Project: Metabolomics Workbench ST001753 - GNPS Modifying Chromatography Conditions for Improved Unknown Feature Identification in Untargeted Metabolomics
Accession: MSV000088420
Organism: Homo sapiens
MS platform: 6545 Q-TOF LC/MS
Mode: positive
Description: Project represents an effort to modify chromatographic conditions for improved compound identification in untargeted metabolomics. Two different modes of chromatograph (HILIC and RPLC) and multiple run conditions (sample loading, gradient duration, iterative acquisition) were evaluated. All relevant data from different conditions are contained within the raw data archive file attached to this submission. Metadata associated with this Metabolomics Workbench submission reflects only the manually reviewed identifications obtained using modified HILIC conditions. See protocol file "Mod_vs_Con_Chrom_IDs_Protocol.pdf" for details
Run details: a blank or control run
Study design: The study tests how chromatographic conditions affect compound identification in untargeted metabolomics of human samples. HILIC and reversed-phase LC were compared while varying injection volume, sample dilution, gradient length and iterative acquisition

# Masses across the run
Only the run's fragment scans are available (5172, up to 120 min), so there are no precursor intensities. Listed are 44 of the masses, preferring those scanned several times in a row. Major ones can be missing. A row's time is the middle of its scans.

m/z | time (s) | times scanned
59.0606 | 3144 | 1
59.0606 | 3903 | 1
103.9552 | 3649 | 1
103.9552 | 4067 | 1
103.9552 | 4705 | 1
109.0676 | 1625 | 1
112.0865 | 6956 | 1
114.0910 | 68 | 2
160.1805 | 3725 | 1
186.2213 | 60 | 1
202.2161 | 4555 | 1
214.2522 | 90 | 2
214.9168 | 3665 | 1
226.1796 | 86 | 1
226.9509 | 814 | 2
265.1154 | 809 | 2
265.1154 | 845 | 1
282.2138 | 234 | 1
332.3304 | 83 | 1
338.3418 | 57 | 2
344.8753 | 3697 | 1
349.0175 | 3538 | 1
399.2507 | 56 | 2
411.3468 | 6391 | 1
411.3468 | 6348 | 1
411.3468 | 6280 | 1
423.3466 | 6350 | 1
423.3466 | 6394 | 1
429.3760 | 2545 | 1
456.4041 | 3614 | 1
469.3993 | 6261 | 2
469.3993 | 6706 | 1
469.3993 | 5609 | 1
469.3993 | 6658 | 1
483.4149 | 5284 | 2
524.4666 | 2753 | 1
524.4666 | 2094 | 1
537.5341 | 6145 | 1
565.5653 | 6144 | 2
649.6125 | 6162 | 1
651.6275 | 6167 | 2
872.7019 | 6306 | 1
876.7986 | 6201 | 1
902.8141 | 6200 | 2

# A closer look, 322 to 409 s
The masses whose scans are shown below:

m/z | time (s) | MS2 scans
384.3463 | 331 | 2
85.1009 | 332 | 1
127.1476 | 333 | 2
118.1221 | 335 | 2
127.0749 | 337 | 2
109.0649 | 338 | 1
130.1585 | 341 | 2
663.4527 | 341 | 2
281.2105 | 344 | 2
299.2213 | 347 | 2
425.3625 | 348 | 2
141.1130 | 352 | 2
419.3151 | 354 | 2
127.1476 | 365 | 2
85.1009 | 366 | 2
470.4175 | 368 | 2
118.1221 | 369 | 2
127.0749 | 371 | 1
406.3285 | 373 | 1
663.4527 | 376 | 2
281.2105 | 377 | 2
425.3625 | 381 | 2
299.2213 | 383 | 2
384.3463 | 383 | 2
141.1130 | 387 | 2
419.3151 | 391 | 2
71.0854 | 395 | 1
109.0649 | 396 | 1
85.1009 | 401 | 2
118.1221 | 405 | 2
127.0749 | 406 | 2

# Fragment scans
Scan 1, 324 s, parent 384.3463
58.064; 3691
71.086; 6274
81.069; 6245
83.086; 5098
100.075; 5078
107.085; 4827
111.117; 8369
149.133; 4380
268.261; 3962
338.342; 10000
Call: Ion C23H46NO3+, likely [M+H]+ of C23H45NO3; structure open. (p = 0.95).
Peak formulas, by exact mass: 58.064: C3H8N+ | 71.086: C5H11+ | 81.069: C6H9+ | 83.086: C6H11+ | 100.075: C5H10NO+ | 107.085: C8H11+ | 111.117: C8H15+ | 149.133: C11H17+ | 338.342: C22H44NO+ loss of CH2O2

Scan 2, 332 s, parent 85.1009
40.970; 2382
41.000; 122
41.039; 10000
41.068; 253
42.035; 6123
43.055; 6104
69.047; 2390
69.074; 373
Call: The ion is C6H13+. (p = 0.99).
Peak formulas, by exact mass: 41.039: C3H5+ loss of C3H8 | 43.055: C3H7+ loss of C3H6

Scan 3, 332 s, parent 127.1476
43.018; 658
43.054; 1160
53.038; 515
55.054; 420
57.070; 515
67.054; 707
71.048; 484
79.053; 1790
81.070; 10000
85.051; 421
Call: The ion is C9H19+. Much of the strong signal is not assigned to this ion.

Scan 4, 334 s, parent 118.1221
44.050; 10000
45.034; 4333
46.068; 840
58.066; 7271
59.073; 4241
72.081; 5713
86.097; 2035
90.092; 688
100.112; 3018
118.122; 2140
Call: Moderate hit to N,N-Diethylethanolamine, CCN(CC)CCO; C6H15NO as [M+H]+. The formula is firmer than the structure.
Peak formulas, by exact mass: 44.050: C2H6N+ loss of C4H10O | 45.034: C2H5O+ loss of C4H11N | 58.066: C3H8N+ loss of C3H8O | 72.081: C4H10N+ loss of C2H6O | 100.112: C6H14N+ loss of H2O | 118.122: precursor

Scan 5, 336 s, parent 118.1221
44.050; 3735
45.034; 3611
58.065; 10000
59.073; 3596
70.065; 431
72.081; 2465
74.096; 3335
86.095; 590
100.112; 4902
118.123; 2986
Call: Formula C6H15NO, ion [M+H]+. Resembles N,N-Diethylethanolamine (CCN(CC)CCO) but not peak for peak; possibly an isomer. Class: Organic nitrogen compounds / Organonitrogen compounds.
Peak formulas, by exact mass: 44.050: C2H6N+ loss of C4H10O | 45.034: C2H5O+ loss of C4H11N | 58.065: C3H8N+ loss of C3H8O | 70.065: C4H8N+ | 72.081: C4H10N+ loss of C2H6O | 74.096: C4H12N+ loss of C2H4O | 100.112: C6H14N+ loss of H2O | 118.123: precursor

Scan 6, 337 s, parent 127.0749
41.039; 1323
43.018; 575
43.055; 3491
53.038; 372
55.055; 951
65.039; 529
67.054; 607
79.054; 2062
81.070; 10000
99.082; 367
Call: The ion is C7H11O2+. (p = 1.00).
Peak formulas, by exact mass: 41.039: C3H5+ loss of C4H6O2 | 43.018: C2H3O+ loss of C5H8O | 43.055: C3H7+ loss of C4H4O2 | 55.055: C4H7+ loss of C3H4O2 | 65.039: C5H5+ loss of C2H6O2 | 67.054: C5H7+ loss of C2H4O2 | 79.054: C6H7+ loss of CH4O2 | 81.070: C6H9+ loss of CH2O2

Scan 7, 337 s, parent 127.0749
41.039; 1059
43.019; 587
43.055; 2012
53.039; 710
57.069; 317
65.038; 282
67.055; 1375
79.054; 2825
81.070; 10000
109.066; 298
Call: The ion is C7H11O2+. (p = 1.00).
Peak formulas, by exact mass: 41.039: C3H5+ loss of C4H6O2 | 43.055: C3H7+ loss of C4H4O2 | 53.039: C4H5+ loss of C3H6O2 | 67.055: C5H7+ loss of C2H4O2 | 79.054: C6H7+ loss of CH4O2 | 81.070: C6H9+ loss of CH2O2

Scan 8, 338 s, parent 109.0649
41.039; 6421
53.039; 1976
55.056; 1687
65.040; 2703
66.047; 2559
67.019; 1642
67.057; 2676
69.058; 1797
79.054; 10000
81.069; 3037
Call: The ion is C7H9O+. Another ion of the same compound would help confirm this. (p = 0.98).
Peak formulas, by exact mass: 41.039: C3H5+ loss of C4H4O | 53.039: C4H5+ loss of C3H4O | 79.054: C6H7+ loss of CH2O | 81.069: C6H9+ loss of CO

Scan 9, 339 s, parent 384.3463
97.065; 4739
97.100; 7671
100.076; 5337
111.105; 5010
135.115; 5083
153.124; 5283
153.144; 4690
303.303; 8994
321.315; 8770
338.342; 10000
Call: Ion C23H46NO3+, likely [M+H]+ of C23H45NO3; structure open. (p = 0.96).
Chance of each structure for C23H45NO3 [M+H]+: 11% 23-amino-23-oxotricosanoic acid, NC(=O)CCCCCCCCCCCCCCCCCCCCCC(=O)O | 89% none of these
Peak formulas, by exact mass: 97.065: C6H9O+ | 100.076: C5H10NO+ | 303.303: C22H39+ | 321.315: C22H41O+ loss of CH5NO2 | 338.342: C22H44NO+ loss of CH2O2

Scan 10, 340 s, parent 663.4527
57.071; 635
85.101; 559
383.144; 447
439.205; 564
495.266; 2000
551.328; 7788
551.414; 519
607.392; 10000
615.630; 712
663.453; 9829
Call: Likely Tris(2,4-di-tert-butylphenyl)phosphate, CC(C)(C)c1ccc(OP(=O)(Oc2ccc(C(C)(C)C)cc2C(C)(C)C)Oc2ccc(C(C)(C)C)cc2C(C)(C)C)c(C(C)(C)C)c1 (C42H63O4P, [M+H]+). (p = 0.75). Class: Organic phosphoric acids and derivatives.
Chance of each structure for C42H63O4P [M+H]+: 75% Tris(2,4-di-tert-butylphenyl)phosphate, CC(C)(C)c1ccc(OP(=O)(Oc2ccc(C(C)(C)C)cc2C(C)(C)C)Oc2ccc(C(C)(C)C)cc2C(C)(C)C)c(C(C)(C)C)c1 | 25% none of these
Peak formulas, by exact mass: 57.071: C4H9+ (*C(C)(C)C) | 85.101: C6H13+ | 439.205: C26H32O4P+ | 495.266: C30H40O4P+ | 551.328: C34H48O4P+ | 607.392: C38H56O4P+ loss of C4H8 | 663.453: precursor

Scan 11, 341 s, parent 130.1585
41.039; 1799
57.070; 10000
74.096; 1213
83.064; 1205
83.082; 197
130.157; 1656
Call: The ion is C8H20N+. (p = 1.00).
Peak formulas, by exact mass: 41.039: C3H5+ | 57.070: C4H9+ loss of C4H11N | 74.096: C4H12N+ loss of C4H8

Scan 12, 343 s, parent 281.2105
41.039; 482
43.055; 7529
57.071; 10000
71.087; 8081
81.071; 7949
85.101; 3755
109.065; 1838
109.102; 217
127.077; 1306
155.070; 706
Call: The ion is C17H29O3+. (p = 0.99).
Peak formulas, by exact mass: 41.039: C3H5+ | 43.055: C3H7+ | 57.071: C4H9+ | 71.087: C5H11+ | 81.071: C6H9+ | 85.101: C6H13+ | 109.065: C7H9O+ | 155.070: C8H11O3+

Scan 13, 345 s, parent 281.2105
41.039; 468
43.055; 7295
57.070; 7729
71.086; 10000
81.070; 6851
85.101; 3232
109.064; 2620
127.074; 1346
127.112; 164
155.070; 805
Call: The ion is C17H29O3+. (p = 0.99).
Peak formulas, by exact mass: 41.039: C3H5+ | 43.055: C3H7+ | 57.070: C4H9+ | 71.086: C5H11+ | 81.070: C6H9+ | 85.101: C6H13+ | 109.064: C7H9O+ | 155.070: C8H11O3+

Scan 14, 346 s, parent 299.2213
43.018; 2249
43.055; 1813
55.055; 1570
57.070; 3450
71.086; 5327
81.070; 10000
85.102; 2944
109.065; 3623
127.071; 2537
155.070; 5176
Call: Ion C17H31O4+, likely [M+H]+ of C17H30O4; structure open. (p = 0.98).
Chance of each structure for C17H30O4 [M+H]+: 7% 2-(7-methyloctoxycarbonyl)cyclohexane-1-carboxylic acid, CC(C)CCCCCCOC(=O)C1CCCCC1C(=O)O (in silico) | 5% Mono-isononyl-cyclohexane-1,2-dicarboxylate, CCCCC(C)CCCOC(=O)C1CCCCC1C(=O)O | 88% none of these
Peak formulas, by exact mass: 43.018: C2H3O+ | 43.055: C3H7+ | 57.070: C4H9+ | 71.086: C5H11+ | 81.070: C6H9+ | 85.102: C6H13+ | 109.065: C7H9O+ | 155.070: C8H11O3+

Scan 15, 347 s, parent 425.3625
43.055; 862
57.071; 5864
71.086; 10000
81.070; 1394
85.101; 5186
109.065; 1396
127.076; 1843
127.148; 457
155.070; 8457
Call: [M+H]+ of DINCH (C26H48O4); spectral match. C(CCCCOC(=O)C1CCCCC1C(=O)OCCCCCCC(C)C)CC(C)C.
Peak formulas, by exact mass: 57.071: C4H9+ (*CC(C)C) | 71.086: C5H11+ (*CCC(C)C) | 81.070: C6H9+ | 85.101: C6H13+ (*CCCC(C)C) | 109.065: C7H9O+ | 127.076: C7H11O2+ | 127.148: C9H19+ (*CCCCCCC(C)C) | 155.070: C8H11O3+

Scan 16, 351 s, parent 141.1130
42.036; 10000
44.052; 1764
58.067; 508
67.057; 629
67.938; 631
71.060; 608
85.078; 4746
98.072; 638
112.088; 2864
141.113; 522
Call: Tentative composition C6H13N4+. Another ion of the same compound would help confirm this. Much of the strong signal is not assigned to this ion.

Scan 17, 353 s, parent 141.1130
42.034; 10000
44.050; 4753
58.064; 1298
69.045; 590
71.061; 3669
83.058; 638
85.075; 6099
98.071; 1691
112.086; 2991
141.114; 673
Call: Neutral formula C6H12N4 ([M+H]+); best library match Methenamine, SMILES C1N2CN3CN1CN(C2)C3.
Peak formulas, by exact mass: 42.034: C2H4N+ loss of C4H9N3 | 44.050: C2H6N+ loss of C4H7N3 | 58.064: C3H8N+ loss of C3H5N3 | 69.045: C3H5N2+ loss of C3H8N2 | 71.061: C3H7N2+ loss of C3H6N2 | 85.075: C4H9N2+ loss of C2H4N2 | 98.071: C4H8N3+ loss of C2H5N | 112.086: C5H10N3+ loss of CH3N | 141.114: precursor

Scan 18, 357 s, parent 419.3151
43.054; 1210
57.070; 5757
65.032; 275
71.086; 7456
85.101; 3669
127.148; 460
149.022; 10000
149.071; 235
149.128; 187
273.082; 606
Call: [M+H]+, C26H42O4, C(C(C)CCOC(=O)c1ccccc1C(=O)OCCC(C)CC(C)(C)C)C(C)(C)C, Bis(3,5,5-trimethylhexyl) phthalate [level 2] Could also be Maxacalcitol (C=C1C(=CC=C2CCCC3(C)C2CCC3C(C)OCCC(C)(C)O)CC(O)CC1O).
Peak formulas, by exact mass: 43.054: C3H7+ | 57.070: C4H9+ | 71.086: C5H11+ | 85.101: C6H13+ | 127.148: C9H19+

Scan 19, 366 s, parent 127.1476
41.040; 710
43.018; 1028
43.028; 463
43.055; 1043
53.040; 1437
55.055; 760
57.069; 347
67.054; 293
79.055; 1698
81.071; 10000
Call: The ion is C9H19+. Much of the strong signal is not assigned to this ion.

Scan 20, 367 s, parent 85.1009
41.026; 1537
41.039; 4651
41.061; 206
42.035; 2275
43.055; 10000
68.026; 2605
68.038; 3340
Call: The ion is C6H13+. (p = 0.93).
Peak formulas, by exact mass: 41.039: C3H5+ loss of C3H8 | 43.055: C3H7+ loss of C3H6

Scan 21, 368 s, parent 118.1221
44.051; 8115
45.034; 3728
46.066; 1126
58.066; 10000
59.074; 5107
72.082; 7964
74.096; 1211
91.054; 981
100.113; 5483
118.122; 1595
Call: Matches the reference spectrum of N,N-Diethylethanolamine. Formula C6H15NO, ion [M+H]+, structure CCN(CC)CCO. (Organic nitrogen compounds > Organonitrogen compounds).
Peak formulas, by exact mass: 44.051: C2H6N+ loss of C4H10O | 45.034: C2H5O+ loss of C4H11N | 58.066: C3H8N+ loss of C3H8O | 72.082: C4H10N+ loss of C2H6O | 74.096: C4H12N+ loss of C2H4O | 100.113: C6H14N+ loss of H2O | 118.122: precursor

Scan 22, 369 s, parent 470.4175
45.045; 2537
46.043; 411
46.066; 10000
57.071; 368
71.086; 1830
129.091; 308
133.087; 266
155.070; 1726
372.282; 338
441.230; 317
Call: Small ions: 71.086 C5H11+, 46.066 C2H8N+. Tentative formulas, best first: C28H56NO4+ 0.48. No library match.

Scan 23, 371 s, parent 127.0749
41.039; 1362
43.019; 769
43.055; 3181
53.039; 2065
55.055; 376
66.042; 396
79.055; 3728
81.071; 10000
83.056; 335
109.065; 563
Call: The ion is C7H11O2+. (p = 1.00).
Peak formulas, by exact mass: 41.039: C3H5+ loss of C4H6O2 | 43.019: C2H3O+ loss of C5H8O | 43.055: C3H7+ loss of C4H4O2 | 53.039: C4H5+ loss of C3H6O2 | 79.055: C6H7+ loss of CH4O2 | 81.071: C6H9+ loss of CH2O2 | 109.065: C7H9O+ loss of H2O

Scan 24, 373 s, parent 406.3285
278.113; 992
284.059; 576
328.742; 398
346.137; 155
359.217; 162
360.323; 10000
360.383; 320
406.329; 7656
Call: Precursor loses CH2O2 to 360.323. Tentative formulas, best first: C20H44N3O5+ 0.10. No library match.

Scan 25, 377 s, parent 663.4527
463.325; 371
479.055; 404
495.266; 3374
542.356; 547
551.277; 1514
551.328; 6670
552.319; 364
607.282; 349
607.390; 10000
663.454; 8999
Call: Likely Tris(2,4-di-tert-butylphenyl)phosphate, CC(C)(C)c1ccc(OP(=O)(Oc2ccc(C(C)(C)C)cc2C(C)(C)C)Oc2ccc(C(C)(C)C)cc2C(C)(C)C)c(C(C)(C)C)c1 (C42H63O4P, [M+H]+). (p = 0.76). Class: Organic phosphoric acids and derivatives.
Chance of each structure for C42H63O4P [M+H]+: 76% Tris(2,4-di-tert-butylphenyl)phosphate, CC(C)(C)c1ccc(OP(=O)(Oc2ccc(C(C)(C)C)cc2C(C)(C)C)Oc2ccc(C(C)(C)C)cc2C(C)(C)C)c(C(C)(C)C)c1 | 24% none of these
Peak formulas, by exact mass: 495.266: C30H40O4P+ | 551.328: C34H48O4P+ | 607.390: C38H56O4P+ loss of C4H8 | 663.454: precursor

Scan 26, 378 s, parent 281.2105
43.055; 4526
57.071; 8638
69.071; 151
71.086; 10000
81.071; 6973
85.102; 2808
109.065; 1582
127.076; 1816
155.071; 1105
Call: The ion is C17H29O3+. (p = 0.99).
Peak formulas, by exact mass: 57.071: C4H9+ | 71.086: C5H11+ | 81.071: C6H9+ | 85.102: C6H13+ | 109.065: C7H9O+ | 127.076: C7H11O2+ | 155.071: C8H11O3+

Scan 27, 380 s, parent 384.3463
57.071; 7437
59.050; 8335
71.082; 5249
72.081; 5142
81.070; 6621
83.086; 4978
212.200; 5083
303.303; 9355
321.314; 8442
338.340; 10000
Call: Ion C23H46NO3+, likely [M+H]+ of C23H45NO3; structure open. (p = 0.96).
Peak formulas, by exact mass: 57.071: C4H9+ | 59.050: C3H7O+ | 72.081: C4H10N+ | 81.070: C6H9+ | 83.086: C6H11+ | 212.200: C13H26NO+ | 303.303: C22H39+ | 321.314: C22H41O+ loss of CH5NO2 | 338.340: C22H44NO+ loss of CH2O2

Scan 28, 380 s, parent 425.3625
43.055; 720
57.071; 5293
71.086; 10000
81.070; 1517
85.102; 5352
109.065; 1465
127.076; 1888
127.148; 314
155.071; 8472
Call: [M+H]+ of DINCH (C26H48O4); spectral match. C(CCCCCOC(=O)C1CCCCC1C(=O)OCCCCCCC(C)C)C(C)C.
Peak formulas, by exact mass: 57.071: C4H9+ (*CC(C)C) | 71.086: C5H11+ (*CCC(C)C) | 81.070: C6H9+ | 85.102: C6H13+ (*CCCC(C)C) | 109.065: C7H9O+ | 127.076: C7H11O2+ | 127.148: C9H19+ (*CCCCCCC(C)C) | 155.071: C8H11O3+

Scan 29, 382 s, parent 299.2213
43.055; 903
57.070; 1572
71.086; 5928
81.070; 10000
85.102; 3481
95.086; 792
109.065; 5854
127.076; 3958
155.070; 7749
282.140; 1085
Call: Ion C17H31O4+, likely [M+H]+ of C17H30O4; structure open. (p = 0.99).
Chance of each structure for C17H30O4 [M+H]+: 7% 2-(7-methyloctoxycarbonyl)cyclohexane-1-carboxylic acid, CC(C)CCCCCCOC(=O)C1CCCCC1C(=O)O (in silico) | 5% Mono-isononyl-cyclohexane-1,2-dicarboxylate, CCCCC(C)CCCOC(=O)C1CCCCC1C(=O)O | 88% none of these
Peak formulas, by exact mass: 43.055: C3H7+ | 57.070: C4H9+ | 71.086: C5H11+ | 81.070: C6H9+ | 85.102: C6H13+ | 95.086: C7H11+ | 109.065: C7H9O+ | 127.076: C7H11O2+ | 155.070: C8H11O3+

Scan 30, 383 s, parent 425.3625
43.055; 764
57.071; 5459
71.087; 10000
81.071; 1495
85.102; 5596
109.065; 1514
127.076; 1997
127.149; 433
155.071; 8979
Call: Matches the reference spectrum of DINCH. Formula C26H48O4, ion [M+H]+, structure CC(C)CCCCCCOC(=O)C1CCCCC1C(=O)OCCCCCCC(C)C.
Peak formulas, by exact mass: 57.071: C4H9+ (*CC(C)C) | 71.087: C5H11+ (*CCC(C)C) | 81.071: C6H9+ | 85.102: C6H13+ (*CCCC(C)C) | 109.065: C7H9O+ | 127.076: C7H11O2+ | 127.149: C9H19+ (*CCCCCCC(C)C) | 155.071: C8H11O3+

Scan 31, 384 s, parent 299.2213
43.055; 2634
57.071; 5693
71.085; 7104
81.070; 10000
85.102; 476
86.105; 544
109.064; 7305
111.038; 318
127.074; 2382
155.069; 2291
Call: Ion C17H31O4+, likely [M+H]+ of C17H30O4; structure open. (p = 0.99).
Chance of each structure for C17H30O4 [M+H]+: 7% 2-(7-methyloctoxycarbonyl)cyclohexane-1-carboxylic acid, CC(C)CCCCCCOC(=O)C1CCCCC1C(=O)O (in silico) | 5% Mono-isononyl-cyclohexane-1,2-dicarboxylate, CCCCC(C)CCCOC(=O)C1CCCCC1C(=O)O | 88% none of these
Peak formulas, by exact mass: 43.055: C3H7+ | 57.071: C4H9+ | 71.085: C5H11+ | 81.070: C6H9+ | 85.102: C6H13+ | 109.064: C7H9O+ | 155.069: C8H11O3+

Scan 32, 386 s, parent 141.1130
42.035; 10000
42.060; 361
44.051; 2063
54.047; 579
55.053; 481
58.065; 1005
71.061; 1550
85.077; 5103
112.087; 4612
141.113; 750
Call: Putatively Methenamine (C6H12N4, [M+H]+): C1N2CN3CN1CN(C2)C3.
Peak formulas, by exact mass: 42.035: C2H4N+ loss of C4H9N3 | 44.051: C2H6N+ loss of C4H7N3 | 58.065: C3H8N+ loss of C3H5N3 | 71.061: C3H7N2+ loss of C3H6N2 | 85.077: C4H9N2+ loss of C2H4N2 | 112.087: C5H10N3+ loss of CH3N | 141.113: precursor

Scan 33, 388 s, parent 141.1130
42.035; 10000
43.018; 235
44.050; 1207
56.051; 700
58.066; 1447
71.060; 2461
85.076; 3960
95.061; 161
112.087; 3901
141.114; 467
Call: [M+H]+ of Methenamine (C6H12N4); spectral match. C1N2CN3CN1CN(C2)C3.
Peak formulas, by exact mass: 44.050: C2H6N+ loss of C4H7N3 | 58.066: C3H8N+ loss of C3H5N3 | 71.060: C3H7N2+ loss of C3H6N2 | 85.076: C4H9N2+ loss of C2H4N2 | 112.087: C5H10N3+ loss of CH3N | 141.114: precursor

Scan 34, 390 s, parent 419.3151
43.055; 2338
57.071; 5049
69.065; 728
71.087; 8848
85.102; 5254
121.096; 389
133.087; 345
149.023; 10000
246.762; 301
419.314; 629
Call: C26H42O4, seen as [M+H]+. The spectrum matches Bis(3,5,5-trimethylhexyl) phthalate, CC(CCOC(=O)c1ccccc1C(=O)OCCC(C)CC(C)(C)C)CC(C)(C)C (MSI level 2). The spectrum does not separate it from Maxacalcitol (C=C1C(=CC=C2CCCC3(C)C2CCC3C(C)OCCC(C)(C)O)CC(O)CC1O).
Peak formulas, by exact mass: 43.055: C3H7+ | 57.071: C4H9+ | 71.087: C5H11+ | 85.102: C6H13+ | 149.023: C8H5O3+ | 419.314: precursor

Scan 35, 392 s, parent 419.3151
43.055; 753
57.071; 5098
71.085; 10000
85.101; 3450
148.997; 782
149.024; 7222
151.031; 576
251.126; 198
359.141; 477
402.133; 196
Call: Neutral formula C26H42O4 ([M+H]+); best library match Bis(3,5,5-trimethylhexyl) phthalate, SMILES CC(CCOC(=O)c1ccccc1C(=O)OCCC(C)CC(C)(C)C)CC(C)(C)C. Regioisomers cannot be ruled out by MS2.
Peak formulas, by exact mass: 43.055: C3H7+ | 57.071: C4H9+ | 71.085: C5H11+ | 85.101: C6H13+ | 149.024: C8H5O3+

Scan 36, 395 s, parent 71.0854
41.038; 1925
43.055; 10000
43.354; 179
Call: The ion is C5H11+. (p = 1.00).
Peak formulas, by exact mass: 41.038: C3H5+ loss of C2H6 | 43.055: C3H7+ loss of C2H4

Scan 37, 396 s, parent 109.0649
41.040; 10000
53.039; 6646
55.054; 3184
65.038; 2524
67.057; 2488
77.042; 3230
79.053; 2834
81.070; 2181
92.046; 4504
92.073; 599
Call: Tentative composition C7H9O+. This spectrum alone may not be enough to confirm it.

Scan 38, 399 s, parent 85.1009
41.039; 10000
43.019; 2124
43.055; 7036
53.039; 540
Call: The ion is C6H13+. May be an in-source fragment. (p = 0.96).
Peak formulas, by exact mass: 41.039: C3H5+ loss of C3H8

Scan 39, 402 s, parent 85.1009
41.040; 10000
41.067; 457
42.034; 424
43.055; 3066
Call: The ion is C6H13+. (p = 0.92).
Chance of each structure for C6H12 [M+H]+: 15% 4-Methyl-1-pentene, C=CCC(C)C | 85% none of these
Peak formulas, by exact mass: 41.040: C3H5+ loss of C3H8 | 43.055: C3H7+ loss of C3H6

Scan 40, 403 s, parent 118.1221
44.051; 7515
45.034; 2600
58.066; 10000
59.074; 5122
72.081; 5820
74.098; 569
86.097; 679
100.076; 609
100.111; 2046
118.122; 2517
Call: C6H15NO, [M+H]+: N,N-Diethylethanolamine or an isomer (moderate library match). C(C)N(CC)CCO. Compound class: Organonitrogen compounds.
Peak formulas, by exact mass: 44.051: C2H6N+ loss of C4H10O | 45.034: C2H5O+ loss of C4H11N | 58.066: C3H8N+ loss of C3H8O | 72.081: C4H10N+ loss of C2H6O | 118.122: precursor

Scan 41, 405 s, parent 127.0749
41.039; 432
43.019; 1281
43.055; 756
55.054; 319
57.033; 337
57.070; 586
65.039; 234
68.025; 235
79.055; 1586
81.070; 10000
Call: The ion is C7H11O2+. (p = 1.00).
Peak formulas, by exact mass: 41.039: C3H5+ loss of C4H6O2 | 43.019: C2H3O+ loss of C5H8O | 43.055: C3H7+ loss of C4H4O2 | 57.070: C4H9+ loss of C3H2O2 | 79.055: C6H7+ loss of CH4O2 | 81.070: C6H9+ loss of CH2O2

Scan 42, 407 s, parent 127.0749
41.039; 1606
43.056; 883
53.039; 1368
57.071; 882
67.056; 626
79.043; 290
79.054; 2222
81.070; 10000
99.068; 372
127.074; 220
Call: The ion is C7H11O2+. (p = 1.00).
Peak formulas, by exact mass: 41.039: C3H5+ loss of C4H6O2 | 53.039: C4H5+ loss of C3H6O2 | 57.071: C4H9+ loss of C3H2O2 | 79.054: C6H7+ loss of CH4O2 | 81.070: C6H9+ loss of CH2O2

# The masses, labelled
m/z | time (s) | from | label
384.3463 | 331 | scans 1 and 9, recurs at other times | probably C23H45NO3 [M+H]+ (perhaps background, or a peak's tail)
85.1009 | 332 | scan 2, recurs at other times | C6H13+ (perhaps background, or a peak's tail)
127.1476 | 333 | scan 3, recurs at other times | probably C9H19+ (the spectrum may be mixed) (perhaps background, or a peak's tail)
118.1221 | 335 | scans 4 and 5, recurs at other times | tentatively N,N-Diethylethanolamine or an isomer, C6H15NO [M+H]+, usually a lab contaminant (perhaps background, or a peak's tail)
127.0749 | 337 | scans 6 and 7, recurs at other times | C7H11O2+ (perhaps background, or a peak's tail)
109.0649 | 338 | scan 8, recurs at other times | probably C7H9O+ (perhaps background, or a peak's tail)
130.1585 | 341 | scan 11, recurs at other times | C8H20N+ (perhaps background, or a peak's tail)
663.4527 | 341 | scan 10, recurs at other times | likely Tris(2,4-di-tert-butylphenyl)phosphate, C42H63O4P [M+H]+, usually a lab contaminant (perhaps background, or a peak's tail)
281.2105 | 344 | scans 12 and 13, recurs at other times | C17H29O3+ (perhaps background, or a peak's tail)
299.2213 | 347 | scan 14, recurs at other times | probably C17H30O4 [M+H]+ (perhaps background, or a peak's tail)
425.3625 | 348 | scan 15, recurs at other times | putatively DINCH, C26H48O4 [M+H]+, usually a lab contaminant (perhaps background, or a peak's tail)
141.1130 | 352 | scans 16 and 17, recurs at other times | putatively Methenamine, C6H12N4 [M+H]+, usually a lab contaminant (perhaps background, or a peak's tail)
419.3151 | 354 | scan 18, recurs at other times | putatively Bis(3,5,5-trimethylhexyl) phthalate or an isomer, C26H42O4 [M+H]+, usually a lab contaminant (perhaps background, or a peak's tail)
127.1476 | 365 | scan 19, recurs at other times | probably C9H19+ (the spectrum may be mixed) (perhaps background, or a peak's tail)
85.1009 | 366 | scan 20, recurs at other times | C6H13+ (perhaps background, or a peak's tail)
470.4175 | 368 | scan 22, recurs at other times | unlabelled (perhaps background, or a peak's tail)
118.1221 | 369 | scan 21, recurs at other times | putatively N,N-Diethylethanolamine, C6H15NO [M+H]+, usually a lab contaminant (perhaps background, or a peak's tail)
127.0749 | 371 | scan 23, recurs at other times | C7H11O2+ (perhaps background, or a peak's tail)
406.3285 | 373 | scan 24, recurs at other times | unlabelled (perhaps background, or a peak's tail)
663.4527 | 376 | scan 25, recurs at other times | likely Tris(2,4-di-tert-butylphenyl)phosphate, C42H63O4P [M+H]+, usually a lab contaminant (perhaps background, or a peak's tail)
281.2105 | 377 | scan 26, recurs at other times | C17H29O3+ (perhaps background, or a peak's tail)
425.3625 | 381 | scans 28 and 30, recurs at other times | putatively DINCH, C26H48O4 [M+H]+, usually a lab contaminant (perhaps background, or a peak's tail)
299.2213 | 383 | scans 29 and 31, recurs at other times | probably C17H30O4 [M+H]+ (perhaps background, or a peak's tail)
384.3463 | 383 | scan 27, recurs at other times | probably C23H45NO3 [M+H]+ (perhaps background, or a peak's tail)
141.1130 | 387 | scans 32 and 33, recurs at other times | putatively Methenamine, C6H12N4 [M+H]+, usually a lab contaminant (perhaps background, or a peak's tail)
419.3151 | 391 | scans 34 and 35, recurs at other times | putatively Bis(3,5,5-trimethylhexyl) phthalate or an isomer, C26H42O4 [M+H]+, usually a lab contaminant (perhaps background, or a peak's tail)
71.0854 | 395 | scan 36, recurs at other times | C5H11+ (perhaps background, or a peak's tail)
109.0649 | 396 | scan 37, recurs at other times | tentatively C7H9O+ (perhaps background, or a peak's tail)
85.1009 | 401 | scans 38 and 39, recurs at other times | probably C6H13+ (perhaps background, or a peak's tail)
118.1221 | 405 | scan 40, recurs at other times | tentatively N,N-Diethylethanolamine or an isomer, C6H15NO [M+H]+, usually a lab contaminant (perhaps background, or a peak's tail)
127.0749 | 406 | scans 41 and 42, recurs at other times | C7H11O2+ (perhaps background, or a peak's tail)